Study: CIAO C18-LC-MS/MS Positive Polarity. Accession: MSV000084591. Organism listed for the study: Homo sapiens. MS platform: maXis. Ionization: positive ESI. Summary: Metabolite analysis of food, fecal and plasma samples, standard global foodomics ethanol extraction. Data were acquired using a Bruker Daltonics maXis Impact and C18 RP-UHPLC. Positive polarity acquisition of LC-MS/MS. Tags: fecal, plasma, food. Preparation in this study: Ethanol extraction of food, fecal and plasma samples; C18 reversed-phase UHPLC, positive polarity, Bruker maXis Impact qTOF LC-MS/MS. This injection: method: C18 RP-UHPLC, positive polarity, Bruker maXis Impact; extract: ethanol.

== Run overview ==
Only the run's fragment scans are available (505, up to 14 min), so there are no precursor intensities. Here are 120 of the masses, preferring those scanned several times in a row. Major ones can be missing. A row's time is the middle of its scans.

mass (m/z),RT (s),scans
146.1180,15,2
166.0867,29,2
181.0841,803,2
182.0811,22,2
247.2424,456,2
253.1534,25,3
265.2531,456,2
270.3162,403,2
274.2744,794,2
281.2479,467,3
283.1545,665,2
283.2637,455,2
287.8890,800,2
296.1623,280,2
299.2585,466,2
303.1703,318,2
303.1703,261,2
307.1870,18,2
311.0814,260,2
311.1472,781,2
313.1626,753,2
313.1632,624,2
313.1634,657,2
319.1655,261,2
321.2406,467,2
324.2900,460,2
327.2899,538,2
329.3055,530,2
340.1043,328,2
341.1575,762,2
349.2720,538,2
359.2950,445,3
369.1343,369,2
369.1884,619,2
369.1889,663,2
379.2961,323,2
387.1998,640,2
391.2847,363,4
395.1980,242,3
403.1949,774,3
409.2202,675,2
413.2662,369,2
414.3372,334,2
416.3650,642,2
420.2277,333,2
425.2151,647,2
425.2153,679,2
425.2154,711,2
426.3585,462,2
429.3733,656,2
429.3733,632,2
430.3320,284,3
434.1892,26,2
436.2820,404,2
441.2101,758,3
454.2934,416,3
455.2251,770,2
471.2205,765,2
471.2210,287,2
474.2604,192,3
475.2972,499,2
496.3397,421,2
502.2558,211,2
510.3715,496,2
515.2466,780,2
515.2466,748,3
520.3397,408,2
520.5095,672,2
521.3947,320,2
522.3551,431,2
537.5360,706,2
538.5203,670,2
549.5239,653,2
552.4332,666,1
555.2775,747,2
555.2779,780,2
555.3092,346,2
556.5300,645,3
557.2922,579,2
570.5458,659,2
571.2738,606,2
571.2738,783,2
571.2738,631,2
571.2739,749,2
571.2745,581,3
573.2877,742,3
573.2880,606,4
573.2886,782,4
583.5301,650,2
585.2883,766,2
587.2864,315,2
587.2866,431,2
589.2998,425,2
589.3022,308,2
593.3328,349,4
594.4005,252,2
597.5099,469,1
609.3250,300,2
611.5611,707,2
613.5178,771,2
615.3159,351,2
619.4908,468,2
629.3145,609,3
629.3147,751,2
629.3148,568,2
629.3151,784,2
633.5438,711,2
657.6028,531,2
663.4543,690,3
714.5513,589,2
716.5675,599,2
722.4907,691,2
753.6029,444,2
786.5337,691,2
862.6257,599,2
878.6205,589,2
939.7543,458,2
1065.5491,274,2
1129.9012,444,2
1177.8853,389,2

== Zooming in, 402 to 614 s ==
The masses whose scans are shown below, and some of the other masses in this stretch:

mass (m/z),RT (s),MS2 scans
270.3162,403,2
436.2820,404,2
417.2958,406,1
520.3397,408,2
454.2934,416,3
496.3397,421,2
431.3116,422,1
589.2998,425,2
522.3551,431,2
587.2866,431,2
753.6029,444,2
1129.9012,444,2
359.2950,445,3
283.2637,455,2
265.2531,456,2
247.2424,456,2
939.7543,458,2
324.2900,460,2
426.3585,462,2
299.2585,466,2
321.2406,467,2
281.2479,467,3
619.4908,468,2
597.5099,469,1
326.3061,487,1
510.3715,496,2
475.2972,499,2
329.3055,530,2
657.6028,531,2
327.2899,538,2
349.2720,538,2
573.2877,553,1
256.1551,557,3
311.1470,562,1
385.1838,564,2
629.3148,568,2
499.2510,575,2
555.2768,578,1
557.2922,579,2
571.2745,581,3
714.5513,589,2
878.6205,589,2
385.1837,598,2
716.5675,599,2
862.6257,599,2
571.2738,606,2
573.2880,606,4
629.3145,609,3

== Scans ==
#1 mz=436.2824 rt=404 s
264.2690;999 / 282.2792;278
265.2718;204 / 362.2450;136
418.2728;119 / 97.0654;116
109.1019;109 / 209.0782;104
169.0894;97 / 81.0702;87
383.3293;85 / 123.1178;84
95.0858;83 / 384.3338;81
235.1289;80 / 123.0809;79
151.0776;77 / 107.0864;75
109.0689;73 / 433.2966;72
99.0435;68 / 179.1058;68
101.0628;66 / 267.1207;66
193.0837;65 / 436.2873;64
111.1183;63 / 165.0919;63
A weak lead: LPE O-16:2, C21H42NO6P, [M+H]+. (p = 0.57).
Peak formulas, by exact mass:
81.0702 C6H9+
95.0858 C7H11+
97.0654 C6H9O+
99.0435 C5H7O2+
107.0864 C8H11+
109.1019 C8H13+
123.1178 C9H15+
165.0919 C10H13O2+
264.2690 C18H34N+ (C3H9O6P lost)
282.2792 C18H36NO+ (C3H7O5P lost)
418.2728 C21H41NO5P+ (H2O lost)
436.2873 C21H43NO6P+ (precursor)

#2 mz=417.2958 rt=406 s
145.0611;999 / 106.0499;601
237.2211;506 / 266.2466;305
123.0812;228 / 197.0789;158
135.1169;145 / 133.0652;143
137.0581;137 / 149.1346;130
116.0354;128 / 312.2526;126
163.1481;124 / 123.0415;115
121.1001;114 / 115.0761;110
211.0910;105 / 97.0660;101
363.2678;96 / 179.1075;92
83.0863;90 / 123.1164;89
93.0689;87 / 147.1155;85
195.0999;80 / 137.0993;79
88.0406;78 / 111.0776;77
By mass alone: 163.1481 C12H19+, 145.0611 C5H9N2O3+, 135.1169 C10H15+, 115.0761 C6H11O2+, 106.0499 C3H8NO3+, 83.0863 C6H11+. No confident formula. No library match.

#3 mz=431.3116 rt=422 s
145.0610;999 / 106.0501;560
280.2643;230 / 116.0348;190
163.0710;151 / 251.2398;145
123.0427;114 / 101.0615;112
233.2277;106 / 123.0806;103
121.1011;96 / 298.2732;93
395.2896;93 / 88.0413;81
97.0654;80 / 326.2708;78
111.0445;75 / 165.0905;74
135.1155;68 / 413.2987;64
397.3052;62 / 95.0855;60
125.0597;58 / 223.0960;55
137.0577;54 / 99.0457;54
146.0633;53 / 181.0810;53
[M+H]+ of C22H42N2O6; a weak lead is N-3-hydroxy-13-methyl-hexadecanoyl glycyl-serine, CC(C)CCCCCCCCCCCC(O)CC(=O)NCC(=O)NC(CO)C(=O)O or something close to it. (p = 0.61). Class: Carboxylic acids and derivatives.
Peak formulas, by exact mass:
95.0855 C7H11+
97.0654 C6H9O+
106.0501 C3H8NO3+
111.0445 C6H7O2+
116.0348 C4H6NO3+
125.0597 C7H9O2+
145.0610 C5H9N2O3+
163.0710 C5H11N2O4+
233.2277 C17H29+ (C5H14N2O6 lost)
280.2643 C18H34NO+ (C4H9NO5 lost)
326.2708 C19H36NO3+ (C3H7NO3 lost)

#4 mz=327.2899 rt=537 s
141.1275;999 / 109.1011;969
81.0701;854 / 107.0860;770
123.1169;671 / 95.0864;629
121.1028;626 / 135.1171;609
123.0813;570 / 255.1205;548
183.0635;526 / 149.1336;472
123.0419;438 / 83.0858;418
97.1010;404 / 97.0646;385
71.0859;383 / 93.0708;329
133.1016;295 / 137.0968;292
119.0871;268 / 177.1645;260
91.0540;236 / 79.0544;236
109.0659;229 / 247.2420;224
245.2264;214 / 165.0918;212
C20H39O3+; most likely C20H38O3 as [M+H]+. No structure assigned. (p = 0.80).
Peak formulas, by exact mass:
71.0859 C5H11+
79.0544 C6H7+
81.0701 C6H9+
83.0858 C6H11+
91.0540 C7H7+
93.0708 C7H9+
95.0864 C7H11+
97.0646 C6H9O+
97.1010 C7H13+
107.0860 C8H11+
109.0659 C7H9O+
109.1011 C8H13+
123.1169 C9H15+
133.1016 C10H13+
135.1171 C10H15+
141.1275 C9H17O+ (C11H22O2 lost)
149.1336 C11H17+
177.1645 C13H21+
245.2264 C18H29+
247.2420 C18H31+

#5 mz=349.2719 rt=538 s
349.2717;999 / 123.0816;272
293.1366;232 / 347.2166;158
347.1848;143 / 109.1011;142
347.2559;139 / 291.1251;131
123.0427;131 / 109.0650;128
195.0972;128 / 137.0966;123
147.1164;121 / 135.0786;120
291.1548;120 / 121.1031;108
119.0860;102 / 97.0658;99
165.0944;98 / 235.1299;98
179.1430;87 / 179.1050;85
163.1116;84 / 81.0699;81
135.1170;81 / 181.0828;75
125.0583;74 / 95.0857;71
Appears at about the same time as scan 4, and the two masses fit one molecule, C20H38O3, as [M+H]+ there and [M+Na]+ here. So this ion is probably C20H38NaO3+.
Peak formulas, by exact mass:
81.0699 C6H9+
95.0857 C7H11+
97.0658 C6H9O+
109.0650 C7H9O+
109.1011 C8H13+
119.0860 C9H11+
125.0583 C5H10NaO2+
135.0786 C7H12NaO+
135.1170 C10H15+
147.1164 C11H15+
163.1116 C11H15O+
179.1050 C9H16NaO2+ (C11H22O lost)
179.1430 C12H19O+
349.2717 C20H38NaO3+ (precursor)

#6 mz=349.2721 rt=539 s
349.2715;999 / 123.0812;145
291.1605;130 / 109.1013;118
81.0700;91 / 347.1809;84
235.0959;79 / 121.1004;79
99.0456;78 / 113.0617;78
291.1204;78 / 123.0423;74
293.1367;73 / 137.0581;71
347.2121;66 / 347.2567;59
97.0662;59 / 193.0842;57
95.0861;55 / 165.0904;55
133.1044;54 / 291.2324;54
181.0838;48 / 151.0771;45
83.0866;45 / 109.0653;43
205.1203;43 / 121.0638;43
Elutes with scan 4, and together they fit one molecule, C20H38O3, as [M+H]+ there and [M+Na]+ here. The ion is then C20H38NaO3+.

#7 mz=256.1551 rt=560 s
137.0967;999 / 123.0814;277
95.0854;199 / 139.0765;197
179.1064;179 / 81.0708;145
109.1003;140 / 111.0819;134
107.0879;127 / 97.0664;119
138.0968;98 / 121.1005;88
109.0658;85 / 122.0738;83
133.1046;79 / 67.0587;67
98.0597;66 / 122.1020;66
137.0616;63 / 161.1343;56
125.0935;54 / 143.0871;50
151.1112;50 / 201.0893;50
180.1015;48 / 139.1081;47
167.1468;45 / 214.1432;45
By mass alone: 139.0765 C8H11O2+, 109.0658 C7H9O+, 95.0854 C7H11+, 81.0708 C6H9+. Formula candidates: C13H22NO4+, score 0.47. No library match.

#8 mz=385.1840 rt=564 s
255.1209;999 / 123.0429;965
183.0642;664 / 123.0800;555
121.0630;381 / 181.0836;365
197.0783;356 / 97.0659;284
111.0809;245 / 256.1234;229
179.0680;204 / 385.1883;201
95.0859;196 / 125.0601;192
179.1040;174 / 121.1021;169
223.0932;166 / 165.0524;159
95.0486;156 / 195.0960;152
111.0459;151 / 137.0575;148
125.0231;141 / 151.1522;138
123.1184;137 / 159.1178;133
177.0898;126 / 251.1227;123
By mass alone: 159.1178 C12H15+, 125.0601 C7H9O2+, 111.0809 C7H11O+, 97.0659 C6H9O+, 95.0859 C7H11+. No confident formula. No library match.

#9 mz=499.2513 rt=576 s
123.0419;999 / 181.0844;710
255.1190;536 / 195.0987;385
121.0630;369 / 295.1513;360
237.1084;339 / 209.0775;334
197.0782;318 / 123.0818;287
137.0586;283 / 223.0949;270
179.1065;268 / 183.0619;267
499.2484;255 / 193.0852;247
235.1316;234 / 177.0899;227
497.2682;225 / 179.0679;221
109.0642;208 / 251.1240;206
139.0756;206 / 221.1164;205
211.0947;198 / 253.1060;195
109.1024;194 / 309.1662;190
Best ion formula, uncertain: C23H40NaO10+. (p = 0.56).
Peak formulas, by exact mass:
109.0642 C7H9O+
109.1024 C8H13+
121.0630 C6H10NaO+
139.0756 C8H11O2+
177.0899 C9H14NaO2+
179.0679 C8H12NaO3+
179.1065 C11H15O2+
193.0852 C9H14NaO3+
211.0947 C9H16NaO4+
221.1164 C11H18NaO3+
223.0949 C10H16NaO4+
235.1316 C12H20NaO3+
253.1060 C11H18NaO5+
499.2484 C23H40NaO10+ (precursor)

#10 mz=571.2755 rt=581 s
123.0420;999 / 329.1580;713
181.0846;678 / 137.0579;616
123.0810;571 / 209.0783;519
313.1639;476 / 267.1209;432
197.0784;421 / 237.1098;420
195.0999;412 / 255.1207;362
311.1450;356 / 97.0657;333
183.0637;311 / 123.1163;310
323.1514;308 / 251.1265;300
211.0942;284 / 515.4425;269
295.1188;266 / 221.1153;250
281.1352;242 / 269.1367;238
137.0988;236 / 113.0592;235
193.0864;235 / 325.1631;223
By mass alone: 97.0657 C6H9O+. Formula candidates: C26H44NaO12+, score 0.08. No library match.

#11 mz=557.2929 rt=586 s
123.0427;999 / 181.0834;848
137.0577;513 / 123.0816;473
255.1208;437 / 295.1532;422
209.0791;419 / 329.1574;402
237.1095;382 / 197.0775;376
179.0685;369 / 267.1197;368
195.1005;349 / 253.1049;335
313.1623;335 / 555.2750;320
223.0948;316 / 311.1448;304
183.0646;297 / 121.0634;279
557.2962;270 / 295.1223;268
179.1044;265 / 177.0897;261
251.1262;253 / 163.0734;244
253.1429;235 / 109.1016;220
By mass alone: 109.1016 C8H13+. No confident formula. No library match.

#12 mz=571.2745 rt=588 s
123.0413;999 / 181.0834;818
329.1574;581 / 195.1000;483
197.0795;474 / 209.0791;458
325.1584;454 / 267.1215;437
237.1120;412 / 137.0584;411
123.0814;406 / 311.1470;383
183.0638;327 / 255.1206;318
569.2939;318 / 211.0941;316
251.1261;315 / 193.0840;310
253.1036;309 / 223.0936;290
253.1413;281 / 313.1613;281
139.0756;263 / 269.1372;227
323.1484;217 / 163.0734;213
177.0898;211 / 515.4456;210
No confident formula. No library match.

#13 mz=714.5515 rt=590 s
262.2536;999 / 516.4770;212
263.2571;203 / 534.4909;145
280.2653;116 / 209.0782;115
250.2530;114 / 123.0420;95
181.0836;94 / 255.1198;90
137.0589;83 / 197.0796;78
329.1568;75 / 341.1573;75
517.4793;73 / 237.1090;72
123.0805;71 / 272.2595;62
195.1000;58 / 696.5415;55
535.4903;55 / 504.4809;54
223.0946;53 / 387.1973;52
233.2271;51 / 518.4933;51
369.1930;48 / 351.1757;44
Likely the lipid HexCer 34:2;O3 (C40H75NO9, [M+H]+). (p = 0.78).
Peak formulas, by exact mass:
233.2271 C17H29+
250.2530 C17H32N+
262.2536 C18H32N+
272.2595 C16H34NO2+
280.2653 C18H34NO+
369.1930 C19H29O7+
504.4809 C33H62NO2+
518.4933 C34H64NO2+ (C6H12O7 lost)
534.4909 C34H64NO3+ (C6H12O6 lost)
535.4903 C38H63O+
696.5415 C40H74NO8+ (H2O lost)

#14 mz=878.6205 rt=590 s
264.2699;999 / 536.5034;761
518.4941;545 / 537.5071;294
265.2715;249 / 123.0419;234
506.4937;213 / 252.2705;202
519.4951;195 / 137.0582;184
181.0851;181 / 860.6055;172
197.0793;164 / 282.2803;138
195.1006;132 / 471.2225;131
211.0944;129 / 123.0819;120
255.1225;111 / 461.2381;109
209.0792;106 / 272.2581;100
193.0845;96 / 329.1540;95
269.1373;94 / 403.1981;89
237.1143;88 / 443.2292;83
A weak lead: Hex2Cer 34:1;O3, C46H87NO14, [M+H]+. (p = 0.80).
Peak formulas, by exact mass:
252.2705 C17H34N+
264.2699 C18H34N+
282.2803 C18H36NO+
329.1540 C23H21O2+
403.1981 C19H31O9+
443.2292 C22H35O9+
461.2381 C22H37O10+
471.2225 C23H35O10+
506.4937 C33H64NO2+
518.4941 C34H64NO2+
536.5034 C34H66NO3+

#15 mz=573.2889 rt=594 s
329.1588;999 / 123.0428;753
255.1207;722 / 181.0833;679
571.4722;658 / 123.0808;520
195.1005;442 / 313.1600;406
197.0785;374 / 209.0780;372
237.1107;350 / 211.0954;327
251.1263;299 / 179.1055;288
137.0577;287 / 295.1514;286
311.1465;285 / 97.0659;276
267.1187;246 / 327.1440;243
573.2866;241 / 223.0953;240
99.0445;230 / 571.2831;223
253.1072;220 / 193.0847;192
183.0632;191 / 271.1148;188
By mass alone: 99.0445 C5H7O2+, 97.0659 C6H9O+. No confident formula. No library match.

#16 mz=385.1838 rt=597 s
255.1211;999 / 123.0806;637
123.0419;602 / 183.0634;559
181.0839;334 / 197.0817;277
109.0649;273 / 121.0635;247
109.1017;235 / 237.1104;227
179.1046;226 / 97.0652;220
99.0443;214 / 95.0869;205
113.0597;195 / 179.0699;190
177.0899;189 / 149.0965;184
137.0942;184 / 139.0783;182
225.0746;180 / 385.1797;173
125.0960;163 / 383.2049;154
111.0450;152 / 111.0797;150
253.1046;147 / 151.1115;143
By mass alone: 149.0965 C10H13O+, 111.0450 C6H7O2+, 109.1017 C8H13+, 99.0443 C5H7O2+, 97.0652 C6H9O+. Formula candidates: C17H30NaO8+, score 0.27. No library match.

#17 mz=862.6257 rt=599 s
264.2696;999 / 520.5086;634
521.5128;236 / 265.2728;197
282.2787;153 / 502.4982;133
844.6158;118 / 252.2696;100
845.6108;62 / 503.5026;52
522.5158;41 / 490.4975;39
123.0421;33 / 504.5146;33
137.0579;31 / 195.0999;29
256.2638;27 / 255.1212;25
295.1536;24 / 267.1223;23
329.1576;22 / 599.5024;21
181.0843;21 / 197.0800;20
Best ion formula, uncertain: C46H88NO13+. This spectrum alone may not be enough to confirm it. (p = 0.62).
Peak formulas, by exact mass:
252.2696 C17H34N+
264.2696 C18H34N+
502.4982 C34H64NO+
520.5086 C34H66NO2+
844.6158 C46H86NO12+ (H2O lost)

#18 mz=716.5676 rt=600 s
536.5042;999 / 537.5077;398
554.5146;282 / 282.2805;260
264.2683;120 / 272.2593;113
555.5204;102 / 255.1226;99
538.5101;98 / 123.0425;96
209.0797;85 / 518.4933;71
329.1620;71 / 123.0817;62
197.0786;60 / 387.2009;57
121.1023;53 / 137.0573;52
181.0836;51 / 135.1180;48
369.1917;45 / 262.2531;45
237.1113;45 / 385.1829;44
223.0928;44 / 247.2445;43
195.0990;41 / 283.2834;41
A weak lead: HexCer 34:1;O3, C40H77NO9, [M+H]+. (p = 0.53).
Peak formulas, by exact mass:
135.1180 C10H15+
262.2531 C18H32N+
272.2593 C16H34NO2+
282.2805 C18H36NO+
329.1620 C16H25O7+
369.1917 C19H29O7+
518.4933 C34H64NO2+ (C6H14O7 lost)
536.5042 C34H66NO3+ (C6H12O6 lost)
554.5146 C34H68NO4+ (C6H10O5 lost)

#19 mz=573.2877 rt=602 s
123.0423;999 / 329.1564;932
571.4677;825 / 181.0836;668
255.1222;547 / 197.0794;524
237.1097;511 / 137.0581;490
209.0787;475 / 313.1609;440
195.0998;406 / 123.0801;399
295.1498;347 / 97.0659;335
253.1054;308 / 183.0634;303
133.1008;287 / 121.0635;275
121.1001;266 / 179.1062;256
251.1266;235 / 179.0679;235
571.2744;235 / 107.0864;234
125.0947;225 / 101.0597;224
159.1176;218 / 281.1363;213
By mass alone: 159.1176 C12H15+, 107.0864 C8H11+. No confident formula. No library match.

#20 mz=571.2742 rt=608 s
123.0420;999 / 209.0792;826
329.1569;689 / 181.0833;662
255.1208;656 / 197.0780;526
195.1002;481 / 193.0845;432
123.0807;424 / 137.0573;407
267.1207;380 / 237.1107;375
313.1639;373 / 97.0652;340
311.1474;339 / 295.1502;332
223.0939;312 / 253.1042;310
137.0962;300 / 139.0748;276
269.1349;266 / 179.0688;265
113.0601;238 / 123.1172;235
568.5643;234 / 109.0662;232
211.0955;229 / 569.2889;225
By mass alone: 123.1172 C9H15+, 113.0601 C6H9O2+, 97.0652 C6H9O+. No confident formula. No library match.

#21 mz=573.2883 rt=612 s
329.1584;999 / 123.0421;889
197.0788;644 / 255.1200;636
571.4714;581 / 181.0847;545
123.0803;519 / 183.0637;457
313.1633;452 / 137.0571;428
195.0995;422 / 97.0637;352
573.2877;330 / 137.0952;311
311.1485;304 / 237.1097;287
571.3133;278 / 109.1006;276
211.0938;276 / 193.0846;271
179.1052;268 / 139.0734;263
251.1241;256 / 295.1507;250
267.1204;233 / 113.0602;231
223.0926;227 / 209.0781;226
By mass alone: 113.0602 C6H9O2+. No confident formula. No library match.

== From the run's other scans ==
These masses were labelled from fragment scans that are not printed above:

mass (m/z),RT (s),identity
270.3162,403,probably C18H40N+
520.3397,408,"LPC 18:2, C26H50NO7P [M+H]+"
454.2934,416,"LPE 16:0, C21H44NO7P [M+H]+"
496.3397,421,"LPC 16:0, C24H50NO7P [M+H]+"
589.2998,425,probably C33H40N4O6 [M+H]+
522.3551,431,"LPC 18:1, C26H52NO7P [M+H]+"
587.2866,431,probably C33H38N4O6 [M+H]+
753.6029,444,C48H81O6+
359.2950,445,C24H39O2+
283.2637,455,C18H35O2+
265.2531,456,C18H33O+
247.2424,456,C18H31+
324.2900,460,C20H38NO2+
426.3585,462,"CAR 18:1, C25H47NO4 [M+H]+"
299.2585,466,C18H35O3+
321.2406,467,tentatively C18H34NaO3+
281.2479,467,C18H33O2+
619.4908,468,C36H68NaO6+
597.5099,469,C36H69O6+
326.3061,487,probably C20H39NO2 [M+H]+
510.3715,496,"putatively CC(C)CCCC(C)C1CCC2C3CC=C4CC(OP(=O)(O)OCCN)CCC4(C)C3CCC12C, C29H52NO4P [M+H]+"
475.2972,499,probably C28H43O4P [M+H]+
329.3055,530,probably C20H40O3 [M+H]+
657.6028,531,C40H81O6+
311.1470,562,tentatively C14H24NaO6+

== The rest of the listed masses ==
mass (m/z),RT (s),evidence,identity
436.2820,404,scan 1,"tentatively LPE O-16:2, C21H42NO6P [M+H]+"
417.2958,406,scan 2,unknown
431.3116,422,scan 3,"tentatively N-3-hydroxy-13-methyl-hexadecanoyl glycyl-serine or an isomer, C22H42N2O6 [M+H]+"
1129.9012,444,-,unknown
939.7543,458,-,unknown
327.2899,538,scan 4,probably C20H38O3 [M+H]+
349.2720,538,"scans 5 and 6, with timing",probably [M+Na]+ of the molecule that gives 327.2899 (C20H38O3)
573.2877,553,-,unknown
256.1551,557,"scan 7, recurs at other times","unknown (perhaps background, or a peak's tail)"
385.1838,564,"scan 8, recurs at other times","unknown (perhaps background, or a peak's tail)"
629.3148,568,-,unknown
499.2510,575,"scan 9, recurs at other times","tentatively C23H40NaO10+ (perhaps background, or a peak's tail)"
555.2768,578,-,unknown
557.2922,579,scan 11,unknown
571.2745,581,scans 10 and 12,unknown
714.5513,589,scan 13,"likely HexCer 34:2;O3, C40H75NO9 [M+H]+"
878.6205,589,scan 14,"tentatively Hex2Cer 34:1;O3, C46H87NO14 [M+H]+"
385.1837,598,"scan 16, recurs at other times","unknown (perhaps background, or a peak's tail)"
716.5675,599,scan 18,"tentatively HexCer 34:1;O3, C40H77NO9 [M+H]+"
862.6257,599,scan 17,tentatively C46H88NO13+
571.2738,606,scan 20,unknown
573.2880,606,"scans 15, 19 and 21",unknown
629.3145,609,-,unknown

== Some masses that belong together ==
- At 538 s, 2 masses probably come from one molecule, C20H38O3: 327.2899 [M+H]+ and 349.2720 [M+Na]+.